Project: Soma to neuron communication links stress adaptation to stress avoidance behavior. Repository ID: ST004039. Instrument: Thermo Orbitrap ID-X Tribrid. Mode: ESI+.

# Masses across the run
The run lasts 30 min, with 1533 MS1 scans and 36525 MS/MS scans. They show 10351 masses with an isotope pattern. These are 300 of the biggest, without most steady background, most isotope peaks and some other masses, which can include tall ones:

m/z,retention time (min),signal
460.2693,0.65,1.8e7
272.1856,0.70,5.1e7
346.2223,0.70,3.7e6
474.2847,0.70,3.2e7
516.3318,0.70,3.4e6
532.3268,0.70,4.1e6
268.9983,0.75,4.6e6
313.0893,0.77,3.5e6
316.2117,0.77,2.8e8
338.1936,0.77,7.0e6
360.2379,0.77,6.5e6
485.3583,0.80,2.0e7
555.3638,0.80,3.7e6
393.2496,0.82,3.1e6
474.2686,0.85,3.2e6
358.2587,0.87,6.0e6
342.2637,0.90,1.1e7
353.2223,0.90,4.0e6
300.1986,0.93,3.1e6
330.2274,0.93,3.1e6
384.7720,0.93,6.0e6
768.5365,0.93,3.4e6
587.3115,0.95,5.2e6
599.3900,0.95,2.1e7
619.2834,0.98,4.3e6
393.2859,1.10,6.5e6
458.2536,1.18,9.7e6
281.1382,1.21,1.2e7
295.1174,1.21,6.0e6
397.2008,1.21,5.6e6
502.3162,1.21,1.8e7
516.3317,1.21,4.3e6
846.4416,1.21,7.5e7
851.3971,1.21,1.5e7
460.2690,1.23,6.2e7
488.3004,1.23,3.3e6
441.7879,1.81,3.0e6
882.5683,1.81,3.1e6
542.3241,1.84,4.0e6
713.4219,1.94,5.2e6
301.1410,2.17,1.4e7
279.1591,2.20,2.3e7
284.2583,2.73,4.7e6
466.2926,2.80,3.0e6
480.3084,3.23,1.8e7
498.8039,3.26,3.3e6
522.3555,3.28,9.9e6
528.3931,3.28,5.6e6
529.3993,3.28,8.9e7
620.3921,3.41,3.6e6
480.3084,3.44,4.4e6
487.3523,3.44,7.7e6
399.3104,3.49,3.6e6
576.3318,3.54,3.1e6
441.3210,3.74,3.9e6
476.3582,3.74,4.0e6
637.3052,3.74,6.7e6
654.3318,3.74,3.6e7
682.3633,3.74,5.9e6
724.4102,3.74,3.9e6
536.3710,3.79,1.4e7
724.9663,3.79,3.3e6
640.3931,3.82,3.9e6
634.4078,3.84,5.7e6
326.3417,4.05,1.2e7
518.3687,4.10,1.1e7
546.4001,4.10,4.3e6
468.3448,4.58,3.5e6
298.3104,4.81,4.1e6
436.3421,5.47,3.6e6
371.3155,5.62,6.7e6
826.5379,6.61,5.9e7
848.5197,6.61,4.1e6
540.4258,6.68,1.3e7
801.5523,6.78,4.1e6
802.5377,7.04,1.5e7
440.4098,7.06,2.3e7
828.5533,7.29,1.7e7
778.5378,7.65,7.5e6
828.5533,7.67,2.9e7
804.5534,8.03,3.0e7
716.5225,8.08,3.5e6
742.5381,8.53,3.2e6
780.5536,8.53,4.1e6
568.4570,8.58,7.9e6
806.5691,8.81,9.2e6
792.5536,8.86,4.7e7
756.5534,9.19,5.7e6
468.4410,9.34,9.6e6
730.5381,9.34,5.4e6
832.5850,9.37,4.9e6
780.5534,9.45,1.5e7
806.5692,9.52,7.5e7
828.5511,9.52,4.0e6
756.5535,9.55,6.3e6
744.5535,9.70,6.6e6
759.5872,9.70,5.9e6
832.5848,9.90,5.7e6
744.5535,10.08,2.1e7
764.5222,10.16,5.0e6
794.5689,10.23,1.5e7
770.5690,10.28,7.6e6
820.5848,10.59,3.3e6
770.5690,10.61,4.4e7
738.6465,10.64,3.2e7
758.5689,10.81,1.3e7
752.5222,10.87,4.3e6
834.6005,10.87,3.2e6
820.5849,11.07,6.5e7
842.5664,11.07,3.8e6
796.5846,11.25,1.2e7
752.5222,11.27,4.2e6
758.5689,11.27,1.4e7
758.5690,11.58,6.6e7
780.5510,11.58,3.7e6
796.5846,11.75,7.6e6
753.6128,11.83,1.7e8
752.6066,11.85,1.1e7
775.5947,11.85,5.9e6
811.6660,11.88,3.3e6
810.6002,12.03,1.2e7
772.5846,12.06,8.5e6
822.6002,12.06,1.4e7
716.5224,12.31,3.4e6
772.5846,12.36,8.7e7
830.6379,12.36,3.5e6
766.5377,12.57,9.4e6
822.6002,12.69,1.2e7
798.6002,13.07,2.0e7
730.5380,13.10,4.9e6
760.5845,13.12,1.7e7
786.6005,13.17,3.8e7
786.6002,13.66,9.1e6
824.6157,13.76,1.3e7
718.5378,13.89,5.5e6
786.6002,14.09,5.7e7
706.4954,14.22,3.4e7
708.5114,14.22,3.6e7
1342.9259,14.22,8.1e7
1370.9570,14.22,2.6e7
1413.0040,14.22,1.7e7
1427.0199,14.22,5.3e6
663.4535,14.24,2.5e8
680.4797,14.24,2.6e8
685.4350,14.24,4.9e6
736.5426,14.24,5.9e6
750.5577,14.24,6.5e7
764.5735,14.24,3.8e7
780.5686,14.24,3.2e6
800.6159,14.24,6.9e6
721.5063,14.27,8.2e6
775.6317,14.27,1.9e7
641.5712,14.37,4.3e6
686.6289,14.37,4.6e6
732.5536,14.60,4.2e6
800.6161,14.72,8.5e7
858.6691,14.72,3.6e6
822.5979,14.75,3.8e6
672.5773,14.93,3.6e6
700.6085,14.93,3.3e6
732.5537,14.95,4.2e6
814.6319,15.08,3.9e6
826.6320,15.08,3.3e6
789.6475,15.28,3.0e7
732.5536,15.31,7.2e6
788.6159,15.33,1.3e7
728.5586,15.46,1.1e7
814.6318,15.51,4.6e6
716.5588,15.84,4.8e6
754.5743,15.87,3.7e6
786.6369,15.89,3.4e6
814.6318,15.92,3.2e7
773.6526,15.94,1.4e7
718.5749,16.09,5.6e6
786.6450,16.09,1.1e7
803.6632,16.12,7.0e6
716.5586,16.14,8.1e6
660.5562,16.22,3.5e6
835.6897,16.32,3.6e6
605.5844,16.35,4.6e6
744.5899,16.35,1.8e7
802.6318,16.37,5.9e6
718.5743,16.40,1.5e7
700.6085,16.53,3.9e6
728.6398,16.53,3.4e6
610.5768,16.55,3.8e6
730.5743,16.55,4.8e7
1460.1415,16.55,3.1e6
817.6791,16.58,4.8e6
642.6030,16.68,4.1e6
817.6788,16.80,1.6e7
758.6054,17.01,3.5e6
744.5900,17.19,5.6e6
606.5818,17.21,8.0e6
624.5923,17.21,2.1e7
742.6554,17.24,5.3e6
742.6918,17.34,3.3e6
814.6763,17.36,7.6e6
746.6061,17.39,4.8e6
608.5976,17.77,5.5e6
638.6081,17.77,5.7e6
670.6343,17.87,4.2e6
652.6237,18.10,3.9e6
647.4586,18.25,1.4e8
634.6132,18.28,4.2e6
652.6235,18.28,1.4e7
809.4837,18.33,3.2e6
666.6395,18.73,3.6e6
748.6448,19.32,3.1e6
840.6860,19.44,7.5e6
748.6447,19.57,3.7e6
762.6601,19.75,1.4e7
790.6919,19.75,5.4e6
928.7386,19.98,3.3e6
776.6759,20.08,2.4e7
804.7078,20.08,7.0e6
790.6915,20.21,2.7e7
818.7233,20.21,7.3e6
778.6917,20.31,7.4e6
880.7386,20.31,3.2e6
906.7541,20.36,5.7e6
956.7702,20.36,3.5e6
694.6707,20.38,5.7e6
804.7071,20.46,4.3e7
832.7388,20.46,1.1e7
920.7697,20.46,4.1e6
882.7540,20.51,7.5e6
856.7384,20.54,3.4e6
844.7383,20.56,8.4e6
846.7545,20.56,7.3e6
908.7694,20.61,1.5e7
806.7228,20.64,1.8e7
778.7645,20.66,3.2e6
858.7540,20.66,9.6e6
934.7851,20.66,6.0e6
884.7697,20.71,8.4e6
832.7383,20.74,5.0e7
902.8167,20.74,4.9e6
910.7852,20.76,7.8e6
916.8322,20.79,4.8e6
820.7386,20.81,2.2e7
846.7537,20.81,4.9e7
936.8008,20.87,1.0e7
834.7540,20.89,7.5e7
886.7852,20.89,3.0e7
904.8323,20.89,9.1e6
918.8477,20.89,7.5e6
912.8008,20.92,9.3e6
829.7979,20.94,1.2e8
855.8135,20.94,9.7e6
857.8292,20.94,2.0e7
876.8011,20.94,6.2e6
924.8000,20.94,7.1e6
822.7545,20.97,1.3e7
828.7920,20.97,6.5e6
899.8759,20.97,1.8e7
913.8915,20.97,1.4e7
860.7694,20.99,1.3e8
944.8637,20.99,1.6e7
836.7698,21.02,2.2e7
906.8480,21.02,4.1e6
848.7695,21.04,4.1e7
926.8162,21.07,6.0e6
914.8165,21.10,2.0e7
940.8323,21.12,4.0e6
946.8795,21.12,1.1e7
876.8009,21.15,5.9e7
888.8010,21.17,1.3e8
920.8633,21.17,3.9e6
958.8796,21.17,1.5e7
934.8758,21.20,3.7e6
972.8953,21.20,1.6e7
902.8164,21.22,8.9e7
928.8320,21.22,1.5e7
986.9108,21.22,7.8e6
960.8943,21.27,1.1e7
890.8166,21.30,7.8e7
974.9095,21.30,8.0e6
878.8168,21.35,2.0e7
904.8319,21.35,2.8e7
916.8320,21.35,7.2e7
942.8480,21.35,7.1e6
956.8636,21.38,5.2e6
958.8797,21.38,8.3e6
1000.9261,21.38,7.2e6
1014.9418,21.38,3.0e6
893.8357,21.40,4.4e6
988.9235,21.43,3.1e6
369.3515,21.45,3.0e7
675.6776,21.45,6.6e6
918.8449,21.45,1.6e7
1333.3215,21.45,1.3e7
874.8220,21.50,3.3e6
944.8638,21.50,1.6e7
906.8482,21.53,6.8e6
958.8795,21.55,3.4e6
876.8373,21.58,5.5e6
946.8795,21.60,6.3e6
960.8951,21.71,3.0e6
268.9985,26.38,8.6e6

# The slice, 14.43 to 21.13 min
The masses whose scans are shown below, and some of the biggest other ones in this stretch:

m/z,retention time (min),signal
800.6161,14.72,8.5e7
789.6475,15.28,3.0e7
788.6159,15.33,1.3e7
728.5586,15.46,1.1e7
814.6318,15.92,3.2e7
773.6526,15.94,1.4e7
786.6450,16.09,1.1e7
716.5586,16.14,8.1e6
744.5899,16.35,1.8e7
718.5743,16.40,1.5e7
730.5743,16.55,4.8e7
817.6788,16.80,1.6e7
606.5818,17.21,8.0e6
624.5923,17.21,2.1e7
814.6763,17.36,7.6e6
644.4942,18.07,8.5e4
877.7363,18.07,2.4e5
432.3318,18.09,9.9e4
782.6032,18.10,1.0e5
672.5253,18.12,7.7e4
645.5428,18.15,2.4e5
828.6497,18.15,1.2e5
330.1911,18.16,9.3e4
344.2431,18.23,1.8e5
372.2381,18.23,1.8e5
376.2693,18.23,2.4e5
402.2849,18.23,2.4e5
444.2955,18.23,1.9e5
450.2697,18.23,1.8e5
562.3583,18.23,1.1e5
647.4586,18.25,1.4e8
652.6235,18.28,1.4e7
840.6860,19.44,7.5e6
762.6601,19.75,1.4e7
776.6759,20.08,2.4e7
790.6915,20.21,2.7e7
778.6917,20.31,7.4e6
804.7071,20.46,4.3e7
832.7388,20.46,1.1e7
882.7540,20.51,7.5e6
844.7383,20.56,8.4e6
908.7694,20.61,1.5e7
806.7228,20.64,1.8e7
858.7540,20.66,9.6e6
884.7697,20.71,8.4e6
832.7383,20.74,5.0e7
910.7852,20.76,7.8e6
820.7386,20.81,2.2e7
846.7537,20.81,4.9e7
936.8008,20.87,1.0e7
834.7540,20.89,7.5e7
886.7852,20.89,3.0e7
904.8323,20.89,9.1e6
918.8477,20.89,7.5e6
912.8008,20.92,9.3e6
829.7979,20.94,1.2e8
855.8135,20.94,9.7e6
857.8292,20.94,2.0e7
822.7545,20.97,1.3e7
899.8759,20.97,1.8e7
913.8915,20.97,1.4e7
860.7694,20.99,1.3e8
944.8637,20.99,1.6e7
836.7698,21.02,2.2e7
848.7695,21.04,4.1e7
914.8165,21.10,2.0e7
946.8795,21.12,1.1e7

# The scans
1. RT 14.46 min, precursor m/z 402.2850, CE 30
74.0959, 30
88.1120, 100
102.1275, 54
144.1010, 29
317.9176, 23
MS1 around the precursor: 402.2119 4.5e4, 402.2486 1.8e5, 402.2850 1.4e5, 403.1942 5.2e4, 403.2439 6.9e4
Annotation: Tentative composition C21H40NO6+. The spectrum may be mixed.
Annotated peaks: m/z 144.1010 C7H14NO2+; m/z 102.1275 C6H16N+; m/z 88.1120 C5H14N+; m/z 74.0959 C4H12N+

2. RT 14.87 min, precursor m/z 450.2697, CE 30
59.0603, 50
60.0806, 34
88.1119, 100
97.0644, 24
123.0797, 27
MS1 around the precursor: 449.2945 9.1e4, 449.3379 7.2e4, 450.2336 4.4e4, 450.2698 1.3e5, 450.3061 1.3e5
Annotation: Fragments with one fitting formula: 97.0644 C6H9O+, 88.1119 C5H14N+, 60.0806 C3H10N+, 59.0603 C2H7N2+. The spectrum may be mixed.

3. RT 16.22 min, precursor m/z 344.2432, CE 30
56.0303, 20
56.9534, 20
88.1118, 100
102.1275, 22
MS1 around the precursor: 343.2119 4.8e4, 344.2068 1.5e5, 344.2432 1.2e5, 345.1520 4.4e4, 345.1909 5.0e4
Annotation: Tentative composition C18H34NO5+. This scan alone may not settle the call. The spectrum may be mixed.
Annotated peaks: m/z 102.1275 C6H16N+; m/z 88.1118 C5H14N+

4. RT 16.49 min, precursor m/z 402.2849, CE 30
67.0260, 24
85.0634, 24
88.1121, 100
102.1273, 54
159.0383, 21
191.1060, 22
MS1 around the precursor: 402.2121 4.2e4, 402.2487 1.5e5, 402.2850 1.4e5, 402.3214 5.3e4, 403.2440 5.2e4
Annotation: Tentative composition C21H40NO6+. The spectrum may be mixed.
Annotated peaks: m/z 191.1060 C12H15O2+; m/z 102.1273 C6H16N+; m/z 88.1121 C5H14N+

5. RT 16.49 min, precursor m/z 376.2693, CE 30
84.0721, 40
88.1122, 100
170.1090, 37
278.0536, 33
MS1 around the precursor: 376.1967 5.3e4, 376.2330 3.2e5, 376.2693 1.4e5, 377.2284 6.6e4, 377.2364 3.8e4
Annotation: Tentative composition C19H38NO6+. This scan alone may not settle the call. The spectrum may be mixed.
Annotated peaks: m/z 170.1090 C13H14+•; m/z 88.1122 C5H14N+

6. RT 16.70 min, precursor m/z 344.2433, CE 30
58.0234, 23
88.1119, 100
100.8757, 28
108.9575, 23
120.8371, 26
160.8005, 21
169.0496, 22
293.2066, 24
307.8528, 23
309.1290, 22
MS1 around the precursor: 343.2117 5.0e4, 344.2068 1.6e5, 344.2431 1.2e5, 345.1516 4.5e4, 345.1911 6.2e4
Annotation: Fragments with one fitting formula: 88.1119 C5H14N+. Ranked ion formulas (unconfirmed): C18H34NO5+ 0.17. The spectrum may be mixed.

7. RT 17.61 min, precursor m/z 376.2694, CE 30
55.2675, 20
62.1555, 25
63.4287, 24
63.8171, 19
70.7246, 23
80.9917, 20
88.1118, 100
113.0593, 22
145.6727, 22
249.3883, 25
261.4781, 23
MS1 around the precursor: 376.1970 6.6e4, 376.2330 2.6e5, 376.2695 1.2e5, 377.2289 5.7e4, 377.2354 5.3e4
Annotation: Tentative composition C19H38NO6+. This scan alone may not settle the call. Some main peaks are unassigned, so the spectrum may be mixed. The spectrum may be mixed.

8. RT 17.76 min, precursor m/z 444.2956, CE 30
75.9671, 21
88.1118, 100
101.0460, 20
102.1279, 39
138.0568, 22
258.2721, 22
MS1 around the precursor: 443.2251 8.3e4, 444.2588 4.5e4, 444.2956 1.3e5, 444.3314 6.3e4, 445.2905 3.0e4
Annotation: Fragments with one fitting formula: 102.1279 C6H16N+, 88.1118 C5H14N+. The spectrum may be mixed.

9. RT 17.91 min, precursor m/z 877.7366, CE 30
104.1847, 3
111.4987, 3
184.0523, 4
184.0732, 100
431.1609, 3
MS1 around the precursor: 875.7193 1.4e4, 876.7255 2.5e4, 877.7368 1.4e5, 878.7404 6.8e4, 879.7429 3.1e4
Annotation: Probably PC 41:0, C49H98NO8P, as [M+NH4]+.
Annotated peaks: m/z 184.0732 C5H15NO4P+

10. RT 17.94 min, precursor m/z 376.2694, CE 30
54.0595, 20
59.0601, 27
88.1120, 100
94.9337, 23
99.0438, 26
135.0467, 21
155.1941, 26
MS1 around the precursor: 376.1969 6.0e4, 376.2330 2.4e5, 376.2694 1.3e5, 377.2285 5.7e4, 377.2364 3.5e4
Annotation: Tentative composition C19H38NO6+. This scan alone may not settle the call. The spectrum may be mixed.
Annotated peaks: m/z 99.0438 C5H7O2+; m/z 88.1120 C5H14N+

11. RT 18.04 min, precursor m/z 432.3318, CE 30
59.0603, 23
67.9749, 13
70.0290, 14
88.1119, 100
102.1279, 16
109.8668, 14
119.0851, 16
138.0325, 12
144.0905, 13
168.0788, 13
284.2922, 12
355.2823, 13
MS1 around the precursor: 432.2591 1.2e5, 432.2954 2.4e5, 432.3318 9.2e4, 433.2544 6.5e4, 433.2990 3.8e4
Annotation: Tentative composition C23H46NO6+. The spectrum may be mixed.
Annotated peaks: m/z 168.0788 C9H12O3+•; m/z 119.0851 C9H11+

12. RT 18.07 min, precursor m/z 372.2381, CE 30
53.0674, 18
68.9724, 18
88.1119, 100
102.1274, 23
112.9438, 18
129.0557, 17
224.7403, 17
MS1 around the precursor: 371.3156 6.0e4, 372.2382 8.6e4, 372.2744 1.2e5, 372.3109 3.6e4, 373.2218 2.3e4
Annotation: Fragments with one fitting formula: 102.1274 C6H16N+, 88.1119 C5H14N+. The spectrum may be mixed.

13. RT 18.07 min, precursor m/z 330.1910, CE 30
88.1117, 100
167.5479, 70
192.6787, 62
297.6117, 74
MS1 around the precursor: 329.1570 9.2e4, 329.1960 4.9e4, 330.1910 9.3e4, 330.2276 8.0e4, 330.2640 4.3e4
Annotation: Tentative composition C16H28NO6+. This scan alone may not settle the call. Some main peaks are unassigned, so the spectrum may be mixed. The spectrum may be mixed.

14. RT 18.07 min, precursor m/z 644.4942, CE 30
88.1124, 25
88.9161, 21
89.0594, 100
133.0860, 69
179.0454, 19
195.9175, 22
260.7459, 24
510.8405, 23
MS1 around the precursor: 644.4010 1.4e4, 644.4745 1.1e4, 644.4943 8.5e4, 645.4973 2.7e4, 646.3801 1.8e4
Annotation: Tentative composition C32H70NO11+. Likely class: Organooxygen compounds.
Annotated peaks: m/z 133.0860 C6H13O3+; m/z 89.0594 C4H9O2+

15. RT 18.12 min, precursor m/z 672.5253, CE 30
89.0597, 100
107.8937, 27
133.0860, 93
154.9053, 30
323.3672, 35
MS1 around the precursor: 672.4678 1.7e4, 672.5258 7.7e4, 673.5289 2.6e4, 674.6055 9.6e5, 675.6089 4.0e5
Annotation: C34H74NO11+; most likely C34H70O11 as [M+NH4]+. No structure assigned.
Annotated peaks: m/z 323.3672 C23H47+; m/z 133.0860 C6H13O3+; m/z 89.0597 C4H9O2+
Possible structures for C34H70O11 [M+NH4]+ (probability): CCCCCCCCCCCCCCOCCOCCOCCOCCOCCOCCOCCOCCOCCOCCO (0.18); something else (0.82)

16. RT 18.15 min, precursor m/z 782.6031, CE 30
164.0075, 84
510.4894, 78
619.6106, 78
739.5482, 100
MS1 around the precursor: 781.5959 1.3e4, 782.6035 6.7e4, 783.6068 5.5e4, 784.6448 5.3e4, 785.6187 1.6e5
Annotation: C43H86NNaO7P+; most likely C43H86NO7P as [M+Na]+. No structure assigned. Likely class: Glycerophospholipids. This scan alone may not settle the call.
Annotated peaks: m/z 164.0075 C2H8NNaO4P+

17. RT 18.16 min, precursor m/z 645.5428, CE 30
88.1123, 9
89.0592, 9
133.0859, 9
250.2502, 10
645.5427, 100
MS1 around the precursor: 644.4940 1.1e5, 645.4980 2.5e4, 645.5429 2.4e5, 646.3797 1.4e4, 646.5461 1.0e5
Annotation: Tentative composition C39H74NaO5+. This ion alone may not settle the call.

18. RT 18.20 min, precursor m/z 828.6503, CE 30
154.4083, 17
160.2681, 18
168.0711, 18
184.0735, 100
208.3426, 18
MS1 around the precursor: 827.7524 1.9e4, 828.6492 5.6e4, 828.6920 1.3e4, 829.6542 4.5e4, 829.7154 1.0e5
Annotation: Tentative composition C47H91NO8P+.
Annotated peaks: m/z 184.0735 C5H15NO4P+

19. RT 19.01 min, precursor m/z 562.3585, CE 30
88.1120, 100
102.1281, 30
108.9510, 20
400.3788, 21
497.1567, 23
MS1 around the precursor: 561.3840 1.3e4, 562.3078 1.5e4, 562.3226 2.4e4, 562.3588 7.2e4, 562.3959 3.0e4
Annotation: Fragments with one fitting formula: 102.1281 C6H16N+, 88.1120 C5H14N+. Ranked ion formulas (unconfirmed): C28H52NO10+ 0.78. The spectrum may be mixed.

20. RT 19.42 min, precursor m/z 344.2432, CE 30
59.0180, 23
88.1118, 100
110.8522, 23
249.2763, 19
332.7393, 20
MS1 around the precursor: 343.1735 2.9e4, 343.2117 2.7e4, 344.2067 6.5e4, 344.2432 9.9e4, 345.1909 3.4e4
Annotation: Tentative composition C18H34NO5+. This scan alone may not settle the call. The spectrum may be mixed.
Annotated peaks: m/z 88.1118 C5H14N+

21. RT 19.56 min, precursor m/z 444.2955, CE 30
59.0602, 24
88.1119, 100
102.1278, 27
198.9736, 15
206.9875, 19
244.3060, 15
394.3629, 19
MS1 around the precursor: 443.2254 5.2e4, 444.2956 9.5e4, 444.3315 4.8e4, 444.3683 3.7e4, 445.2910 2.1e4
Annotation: Fragments with one fitting formula: 102.1278 C6H16N+, 88.1119 C5H14N+, 59.0602 C2H7N2+. The spectrum may be mixed.

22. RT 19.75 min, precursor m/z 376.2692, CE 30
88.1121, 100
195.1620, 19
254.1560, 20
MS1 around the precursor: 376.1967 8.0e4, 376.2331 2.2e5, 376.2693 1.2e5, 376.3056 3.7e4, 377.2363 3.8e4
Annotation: Tentative composition C19H38NO6+. This scan alone may not settle the call. The spectrum may be mixed.
Annotated peaks: m/z 88.1121 C5H14N+

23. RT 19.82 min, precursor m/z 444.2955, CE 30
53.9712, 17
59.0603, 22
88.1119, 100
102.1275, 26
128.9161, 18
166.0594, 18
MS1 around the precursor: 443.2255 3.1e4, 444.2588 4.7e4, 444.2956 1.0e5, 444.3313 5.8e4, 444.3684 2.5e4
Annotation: Fragments with one fitting formula: 102.1275 C6H16N+, 88.1119 C5H14N+, 59.0603 C2H7N2+. The spectrum may be mixed.

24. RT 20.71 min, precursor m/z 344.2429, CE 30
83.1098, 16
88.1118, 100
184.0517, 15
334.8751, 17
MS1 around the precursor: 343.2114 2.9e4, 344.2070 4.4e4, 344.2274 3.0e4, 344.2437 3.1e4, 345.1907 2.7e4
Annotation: Tentative composition C18H34NO5+. This scan alone may not settle the call. The spectrum may be mixed.
Annotated peaks: m/z 88.1118 C5H14N+

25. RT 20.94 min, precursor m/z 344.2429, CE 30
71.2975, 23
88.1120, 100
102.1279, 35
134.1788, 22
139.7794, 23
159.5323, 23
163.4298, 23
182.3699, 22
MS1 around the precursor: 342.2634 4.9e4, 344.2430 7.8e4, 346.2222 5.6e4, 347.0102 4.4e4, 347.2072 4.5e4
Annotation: Tentative composition C18H34NO5+. Some main peaks are unassigned, so the spectrum may be mixed.

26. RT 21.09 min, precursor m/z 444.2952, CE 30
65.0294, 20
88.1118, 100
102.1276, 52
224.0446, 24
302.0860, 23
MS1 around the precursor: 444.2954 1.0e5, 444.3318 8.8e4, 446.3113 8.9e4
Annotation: Fragments with one fitting formula: 102.1276 C6H16N+, 88.1118 C5H14N+.

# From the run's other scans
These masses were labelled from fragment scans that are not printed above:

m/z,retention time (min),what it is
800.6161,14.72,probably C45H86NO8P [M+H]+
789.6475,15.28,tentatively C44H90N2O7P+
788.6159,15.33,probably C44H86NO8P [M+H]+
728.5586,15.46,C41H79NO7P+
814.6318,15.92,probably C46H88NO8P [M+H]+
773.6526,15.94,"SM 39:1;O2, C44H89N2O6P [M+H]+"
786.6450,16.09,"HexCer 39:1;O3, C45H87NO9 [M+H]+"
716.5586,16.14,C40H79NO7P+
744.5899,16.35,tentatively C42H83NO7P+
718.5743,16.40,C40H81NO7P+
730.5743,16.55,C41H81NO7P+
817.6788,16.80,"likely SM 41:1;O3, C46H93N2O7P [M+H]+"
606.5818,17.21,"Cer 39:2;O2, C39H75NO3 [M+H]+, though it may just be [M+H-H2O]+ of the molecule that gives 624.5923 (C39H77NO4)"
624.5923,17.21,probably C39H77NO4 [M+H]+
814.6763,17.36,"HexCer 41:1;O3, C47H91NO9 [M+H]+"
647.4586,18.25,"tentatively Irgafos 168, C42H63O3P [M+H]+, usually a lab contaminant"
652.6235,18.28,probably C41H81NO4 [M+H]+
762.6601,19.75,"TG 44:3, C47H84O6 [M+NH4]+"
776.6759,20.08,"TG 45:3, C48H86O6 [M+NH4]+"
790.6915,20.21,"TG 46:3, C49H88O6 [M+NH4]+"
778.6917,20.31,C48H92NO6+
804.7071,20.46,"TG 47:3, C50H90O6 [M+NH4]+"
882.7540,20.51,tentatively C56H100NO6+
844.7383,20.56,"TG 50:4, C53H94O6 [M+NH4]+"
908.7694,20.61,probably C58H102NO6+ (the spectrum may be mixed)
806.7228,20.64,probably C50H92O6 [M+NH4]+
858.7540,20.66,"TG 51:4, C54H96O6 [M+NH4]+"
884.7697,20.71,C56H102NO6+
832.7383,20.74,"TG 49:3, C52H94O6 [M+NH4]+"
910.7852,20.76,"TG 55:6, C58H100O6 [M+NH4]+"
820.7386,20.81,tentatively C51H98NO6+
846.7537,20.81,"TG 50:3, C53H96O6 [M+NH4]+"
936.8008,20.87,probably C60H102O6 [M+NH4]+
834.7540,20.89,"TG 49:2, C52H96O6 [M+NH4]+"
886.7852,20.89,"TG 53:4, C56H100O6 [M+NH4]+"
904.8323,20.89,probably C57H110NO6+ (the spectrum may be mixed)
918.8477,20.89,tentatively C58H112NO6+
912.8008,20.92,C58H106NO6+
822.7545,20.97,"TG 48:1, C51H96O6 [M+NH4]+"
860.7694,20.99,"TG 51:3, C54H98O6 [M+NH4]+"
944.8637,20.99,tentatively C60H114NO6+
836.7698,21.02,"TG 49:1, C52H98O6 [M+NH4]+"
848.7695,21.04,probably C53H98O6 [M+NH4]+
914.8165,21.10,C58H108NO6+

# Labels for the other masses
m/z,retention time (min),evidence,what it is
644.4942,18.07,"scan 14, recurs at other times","tentatively C32H70NO11+ (perhaps background, or a peak's tail)"
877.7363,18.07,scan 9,"likely PC 41:0, C49H98NO8P [M+NH4]+"
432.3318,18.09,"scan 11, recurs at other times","tentatively C23H46NO6+ (the spectrum may be mixed) (perhaps background, or a peak's tail)"
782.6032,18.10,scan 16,probably C43H86NO7P [M+Na]+
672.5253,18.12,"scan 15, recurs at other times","probably C34H70O11 [M+NH4]+ (perhaps background, or a peak's tail)"
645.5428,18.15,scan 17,tentatively C39H74NaO5+
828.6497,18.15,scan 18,tentatively C47H91NO8P+
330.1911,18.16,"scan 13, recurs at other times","tentatively C16H28NO6+ (the spectrum may be mixed) (perhaps background, or a peak's tail)"
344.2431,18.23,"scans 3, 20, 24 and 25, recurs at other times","tentatively C18H34NO5+ (the spectrum may be mixed) (perhaps background, or a peak's tail)"
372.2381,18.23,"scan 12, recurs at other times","not assigned (perhaps background, or a peak's tail)"
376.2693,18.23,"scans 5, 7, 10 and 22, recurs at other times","tentatively C19H38NO6+ (the spectrum may be mixed) (perhaps background, or a peak's tail)"
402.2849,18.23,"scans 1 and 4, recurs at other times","tentatively C21H40NO6+ (the spectrum may be mixed) (perhaps background, or a peak's tail)"
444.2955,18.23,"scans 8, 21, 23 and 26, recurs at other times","not assigned (perhaps background, or a peak's tail)"
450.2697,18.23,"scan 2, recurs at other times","not assigned (perhaps background, or a peak's tail)"
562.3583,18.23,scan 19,not assigned
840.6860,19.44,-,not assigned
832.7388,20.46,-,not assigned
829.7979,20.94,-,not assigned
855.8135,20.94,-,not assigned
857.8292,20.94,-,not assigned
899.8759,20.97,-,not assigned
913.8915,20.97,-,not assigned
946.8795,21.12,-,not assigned